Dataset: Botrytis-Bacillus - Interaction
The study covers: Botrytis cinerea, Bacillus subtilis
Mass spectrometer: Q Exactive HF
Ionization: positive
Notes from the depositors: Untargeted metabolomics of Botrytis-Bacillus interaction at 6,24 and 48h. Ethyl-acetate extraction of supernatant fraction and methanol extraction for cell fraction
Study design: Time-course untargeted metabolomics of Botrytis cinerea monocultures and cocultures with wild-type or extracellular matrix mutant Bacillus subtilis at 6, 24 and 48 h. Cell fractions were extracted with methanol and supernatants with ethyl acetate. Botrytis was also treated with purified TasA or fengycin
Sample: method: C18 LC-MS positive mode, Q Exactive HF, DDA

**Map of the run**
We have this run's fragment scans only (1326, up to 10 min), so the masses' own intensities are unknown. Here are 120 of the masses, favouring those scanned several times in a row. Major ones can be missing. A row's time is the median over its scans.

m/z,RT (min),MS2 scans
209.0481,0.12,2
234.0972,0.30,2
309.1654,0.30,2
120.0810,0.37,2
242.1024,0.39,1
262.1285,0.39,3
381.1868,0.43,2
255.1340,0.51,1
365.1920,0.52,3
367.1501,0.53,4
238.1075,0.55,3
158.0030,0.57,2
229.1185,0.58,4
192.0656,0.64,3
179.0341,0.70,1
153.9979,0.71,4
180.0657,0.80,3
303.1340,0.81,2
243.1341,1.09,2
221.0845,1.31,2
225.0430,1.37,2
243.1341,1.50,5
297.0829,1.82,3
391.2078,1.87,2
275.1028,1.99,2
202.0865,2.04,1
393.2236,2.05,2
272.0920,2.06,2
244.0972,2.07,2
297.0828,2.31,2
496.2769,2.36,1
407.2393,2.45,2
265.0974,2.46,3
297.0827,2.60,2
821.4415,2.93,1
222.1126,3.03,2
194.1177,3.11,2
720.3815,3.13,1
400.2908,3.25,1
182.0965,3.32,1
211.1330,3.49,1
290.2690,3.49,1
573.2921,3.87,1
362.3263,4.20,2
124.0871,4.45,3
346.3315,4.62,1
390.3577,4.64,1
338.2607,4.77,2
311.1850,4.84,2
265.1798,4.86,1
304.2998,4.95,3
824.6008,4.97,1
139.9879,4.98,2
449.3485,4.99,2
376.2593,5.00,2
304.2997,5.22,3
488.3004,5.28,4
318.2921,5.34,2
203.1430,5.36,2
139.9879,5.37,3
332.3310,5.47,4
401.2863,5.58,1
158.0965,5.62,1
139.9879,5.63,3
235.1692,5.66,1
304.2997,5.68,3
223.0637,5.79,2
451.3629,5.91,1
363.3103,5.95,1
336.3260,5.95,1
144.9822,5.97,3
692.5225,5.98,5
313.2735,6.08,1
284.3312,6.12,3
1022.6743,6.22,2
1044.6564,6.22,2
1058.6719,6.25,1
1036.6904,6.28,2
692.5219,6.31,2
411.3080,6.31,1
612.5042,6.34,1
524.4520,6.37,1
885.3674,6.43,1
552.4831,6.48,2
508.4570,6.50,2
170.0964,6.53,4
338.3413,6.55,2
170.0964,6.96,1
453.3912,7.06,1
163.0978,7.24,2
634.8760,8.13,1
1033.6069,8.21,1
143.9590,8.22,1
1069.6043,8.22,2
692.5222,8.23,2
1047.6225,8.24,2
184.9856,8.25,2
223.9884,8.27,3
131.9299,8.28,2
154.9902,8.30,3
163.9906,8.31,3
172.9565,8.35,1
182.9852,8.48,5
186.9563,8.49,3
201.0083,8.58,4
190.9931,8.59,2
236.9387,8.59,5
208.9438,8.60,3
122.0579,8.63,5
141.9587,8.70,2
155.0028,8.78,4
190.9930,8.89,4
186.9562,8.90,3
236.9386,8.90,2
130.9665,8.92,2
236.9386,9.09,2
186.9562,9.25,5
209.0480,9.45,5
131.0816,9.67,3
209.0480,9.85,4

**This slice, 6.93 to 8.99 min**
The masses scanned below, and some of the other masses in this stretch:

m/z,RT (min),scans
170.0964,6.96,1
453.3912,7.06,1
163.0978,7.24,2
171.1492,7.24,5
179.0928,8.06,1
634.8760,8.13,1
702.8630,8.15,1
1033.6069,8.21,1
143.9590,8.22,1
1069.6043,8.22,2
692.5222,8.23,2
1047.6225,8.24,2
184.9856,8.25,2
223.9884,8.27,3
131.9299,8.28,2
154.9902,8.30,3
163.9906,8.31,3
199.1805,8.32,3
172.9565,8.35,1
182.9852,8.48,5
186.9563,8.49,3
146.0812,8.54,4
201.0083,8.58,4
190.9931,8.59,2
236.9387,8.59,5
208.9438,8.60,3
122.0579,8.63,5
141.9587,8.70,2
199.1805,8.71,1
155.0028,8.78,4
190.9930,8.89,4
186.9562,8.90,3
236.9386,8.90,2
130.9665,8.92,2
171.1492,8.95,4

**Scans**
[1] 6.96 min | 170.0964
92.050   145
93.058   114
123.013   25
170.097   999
The ion is C12H12N+.
Annotated peaks: 170.097 precursor; 93.058 C6H7N+•; 92.050 C6H6N+

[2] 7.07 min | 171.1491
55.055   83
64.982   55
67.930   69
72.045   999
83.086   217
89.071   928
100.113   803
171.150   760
C9H19N2O+; most likely C9H18N2O as [M+H]+. No structure assigned.
Annotated peaks: 171.150 precursor; 100.113 C6H14N+; 89.071 C3H9N2O+; 83.086 C6H11+; 72.045 C3H6NO+; 55.055 C4H7+

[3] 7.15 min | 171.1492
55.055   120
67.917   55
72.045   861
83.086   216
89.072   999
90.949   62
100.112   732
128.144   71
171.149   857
C9H19N2O+; most likely C9H18N2O as [M+H]+. No structure assigned.
Annotated peaks: 171.149 precursor; 128.144 C8H18N+; 100.112 C6H14N+; 89.072 C3H9N2O+; 83.086 C6H11+; 72.045 C3H6NO+; 55.055 C4H7+

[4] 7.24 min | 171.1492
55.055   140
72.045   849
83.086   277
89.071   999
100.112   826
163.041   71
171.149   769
C9H19N2O+; most likely C9H18N2O as [M+H]+. No structure assigned.
Annotated peaks: 171.149 precursor; 100.112 C6H14N+; 89.071 C3H9N2O+; 83.086 C6H11+; 72.045 C3H6NO+; 55.055 C4H7+

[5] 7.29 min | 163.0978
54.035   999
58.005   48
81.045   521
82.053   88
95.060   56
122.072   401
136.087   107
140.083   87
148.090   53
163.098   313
The ion is C8H11N4+.
Annotated peaks: 163.098 precursor; 136.087 C7H10N3+; 122.072 C6H8N3+; 95.060 C5H7N2+; 81.045 C4H5N2+; 54.035 C3H4N+

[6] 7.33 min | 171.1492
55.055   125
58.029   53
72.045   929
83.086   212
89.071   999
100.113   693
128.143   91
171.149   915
C9H19N2O+; most likely C9H18N2O as [M+H]+. No structure assigned.
Annotated peaks: 171.149 precursor; 128.143 C8H18N+; 100.113 C6H14N+; 89.071 C3H9N2O+; 83.086 C6H11+; 72.045 C3H6NO+; 58.029 C2H4NO+; 55.055 C4H7+

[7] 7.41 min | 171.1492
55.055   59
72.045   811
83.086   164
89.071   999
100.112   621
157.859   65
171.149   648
C9H19N2O+; most likely C9H18N2O as [M+H]+. No structure assigned.
Annotated peaks: 171.149 precursor; 100.112 C6H14N+; 89.071 C3H9N2O+; 83.086 C6H11+; 72.045 C3H6NO+; 55.055 C4H7+

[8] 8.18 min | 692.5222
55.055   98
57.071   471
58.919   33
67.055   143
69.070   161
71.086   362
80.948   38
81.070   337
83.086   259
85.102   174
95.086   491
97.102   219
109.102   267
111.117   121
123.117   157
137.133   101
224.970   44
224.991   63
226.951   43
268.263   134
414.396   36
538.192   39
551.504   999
Level 3: PE 32:0 | C37H74NO8P | [M+H]+.
Annotated peaks: 551.504 C35H67O4+; 268.263 C17H34NO+; 137.133 C10H17+; 123.117 C9H15+; 111.117 C8H15+; 109.102 C8H13+; 97.102 C7H13+; 95.086 C7H11+; 85.102 C6H13+; 83.086 C6H11+; 81.070 C6H9+; 71.086 C5H11+; 69.070 C5H9+; 67.055 C5H7+; 57.071 C4H9+; 55.055 C4H7+

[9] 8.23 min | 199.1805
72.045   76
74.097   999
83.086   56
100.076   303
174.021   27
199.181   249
C11H23N2O+; most likely C11H22N2O as [M+H]+. No structure assigned. Class: Organic carbonic acids and derivatives.
Annotated peaks: 199.181 precursor; 100.076 C5H10NO+; 83.086 C6H11+; 74.097 C4H12N+; 72.045 C3H6NO+
Chance of each structure for C11H22N2O [M+H]+: 3-cyclohexyl-1,1-diethylurea, CCN(CC)C(=O)NC1CCCCC1, p=0.20; not listed, p=0.80

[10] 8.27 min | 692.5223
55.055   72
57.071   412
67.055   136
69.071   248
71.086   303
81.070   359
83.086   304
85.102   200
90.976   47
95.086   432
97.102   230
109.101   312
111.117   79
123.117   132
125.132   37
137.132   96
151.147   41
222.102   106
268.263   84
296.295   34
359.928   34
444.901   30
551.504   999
phosphatidylethanolamine; PE 32:0; C37H74NO8P; [M+H]+.
Annotated peaks: 551.504 C35H67O4+; 137.132 C10H17+; 123.117 C9H15+; 111.117 C8H15+; 109.101 C8H13+; 97.102 C7H13+; 95.086 C7H11+; 85.102 C6H13+; 83.086 C6H11+; 81.070 C6H9+; 71.086 C5H11+; 69.071 C5H9+; 67.055 C5H7+; 57.071 C4H9+; 55.055 C4H7+

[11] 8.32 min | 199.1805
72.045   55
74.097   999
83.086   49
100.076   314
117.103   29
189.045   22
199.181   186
C11H23N2O+; most likely C11H22N2O as [M+H]+. No structure assigned. Class: Organic carbonic acids and derivatives.
Annotated peaks: 199.181 precursor; 100.076 C5H10NO+; 83.086 C6H11+; 74.097 C4H12N+; 72.045 C3H6NO+
Chance of each structure for C11H22N2O [M+H]+: 3-cyclohexyl-1,1-diethylurea, CCN(CC)C(=O)NC1CCCCC1, p=0.20; not listed, p=0.80

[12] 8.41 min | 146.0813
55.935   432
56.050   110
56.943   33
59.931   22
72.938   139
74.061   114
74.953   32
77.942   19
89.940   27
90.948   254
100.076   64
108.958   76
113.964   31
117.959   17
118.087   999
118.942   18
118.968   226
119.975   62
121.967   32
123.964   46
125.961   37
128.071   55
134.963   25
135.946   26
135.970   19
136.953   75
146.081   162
The ion is C6H12NO3+.
Annotated peaks: 146.081 precursor; 128.071 C6H10NO2+; 118.087 C5H12NO2+; 100.076 C5H10NO+; 74.061 C3H8NO+; 56.050 C3H6N+
Chance of each structure: 4-(2-hydroxyethyl)morpholin-2-one, O=C1CN(CCO)CCO1 as [M+H]+, p=0.34; Bicine, O=C(O)CN(CCO)CCO as [M+H-H2O]+, p=0.25; not listed, p=0.41

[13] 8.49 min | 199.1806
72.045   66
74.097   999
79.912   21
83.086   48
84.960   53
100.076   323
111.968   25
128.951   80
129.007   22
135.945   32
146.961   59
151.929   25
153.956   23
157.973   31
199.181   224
C11H23N2O+; most likely C11H22N2O as [M+H]+. No structure assigned. Class: Organic carbonic acids and derivatives.
Annotated peaks: 199.181 precursor; 100.076 C5H10NO+; 83.086 C6H11+; 74.097 C4H12N+; 72.045 C3H6NO+
Chance of each structure for C11H22N2O [M+H]+: 3-cyclohexyl-1,1-diethylurea, CCN(CC)C(=O)NC1CCCCC1, p=0.18; not listed, p=0.82

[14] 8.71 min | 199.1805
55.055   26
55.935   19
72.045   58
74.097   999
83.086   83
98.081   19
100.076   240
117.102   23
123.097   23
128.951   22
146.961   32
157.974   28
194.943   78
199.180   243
C11H23N2O+; most likely C11H22N2O as [M+H]+. No structure assigned. Class: Organic carbonic acids and derivatives.
Annotated peaks: 199.180 precursor; 100.076 C5H10NO+; 83.086 C6H11+; 74.097 C4H12N+; 72.045 C3H6NO+
Chance of each structure for C11H22N2O [M+H]+: 3-cyclohexyl-1,1-diethylurea, CCN(CC)C(=O)NC1CCCCC1, p=0.20; not listed, p=0.80

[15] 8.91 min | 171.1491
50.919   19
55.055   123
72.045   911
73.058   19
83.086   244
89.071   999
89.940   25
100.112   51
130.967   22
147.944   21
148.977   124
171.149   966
C9H19N2O+; most likely C9H18N2O as [M+H]+. No structure assigned.
Annotated peaks: 171.149 precursor; 100.112 C6H14N+; 89.071 C3H9N2O+; 83.086 C6H11+; 72.045 C3H6NO+; 55.055 C4H7+
Chance of each structure for C9H18N2O [M+H]+: 3-Cyclohexyl-1,1-dimethylurea, CN(C)C(=O)NC1CCCCC1, p=0.28; not listed, p=0.72

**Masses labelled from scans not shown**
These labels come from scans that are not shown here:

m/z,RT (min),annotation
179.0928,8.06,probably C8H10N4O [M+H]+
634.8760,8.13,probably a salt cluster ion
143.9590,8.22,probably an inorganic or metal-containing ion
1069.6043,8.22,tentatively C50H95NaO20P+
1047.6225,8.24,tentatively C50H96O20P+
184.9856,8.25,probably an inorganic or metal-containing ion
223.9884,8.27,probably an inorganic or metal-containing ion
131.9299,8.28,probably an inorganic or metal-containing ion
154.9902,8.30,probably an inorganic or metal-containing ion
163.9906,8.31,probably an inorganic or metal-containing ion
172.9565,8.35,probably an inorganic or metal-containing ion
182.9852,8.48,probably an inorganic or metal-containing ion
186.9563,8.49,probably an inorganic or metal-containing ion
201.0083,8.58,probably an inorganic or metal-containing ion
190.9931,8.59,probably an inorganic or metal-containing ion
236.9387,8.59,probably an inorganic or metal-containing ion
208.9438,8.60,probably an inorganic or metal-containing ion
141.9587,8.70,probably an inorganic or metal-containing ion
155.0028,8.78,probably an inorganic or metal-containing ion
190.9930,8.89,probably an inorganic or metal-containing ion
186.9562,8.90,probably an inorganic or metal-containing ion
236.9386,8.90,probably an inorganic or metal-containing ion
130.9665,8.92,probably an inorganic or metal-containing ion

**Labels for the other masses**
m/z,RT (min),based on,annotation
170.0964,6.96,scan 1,C12H12N+
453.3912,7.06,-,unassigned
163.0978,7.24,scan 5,C8H11N4+
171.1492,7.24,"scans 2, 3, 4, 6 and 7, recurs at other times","probably C9H18N2O [M+H]+ (perhaps background, or a peak's tail)"
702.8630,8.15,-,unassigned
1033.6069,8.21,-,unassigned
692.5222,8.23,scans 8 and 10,"PE 32:0, C37H74NO8P [M+H]+"
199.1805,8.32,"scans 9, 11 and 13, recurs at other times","probably C11H22N2O [M+H]+ (perhaps background, or a peak's tail)"
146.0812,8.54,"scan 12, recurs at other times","C6H12NO3+ (perhaps background, or a peak's tail)"
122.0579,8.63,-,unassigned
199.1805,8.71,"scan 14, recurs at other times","probably C11H22N2O [M+H]+ (perhaps background, or a peak's tail)"
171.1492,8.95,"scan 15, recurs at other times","probably C9H18N2O [M+H]+ (perhaps background, or a peak's tail)"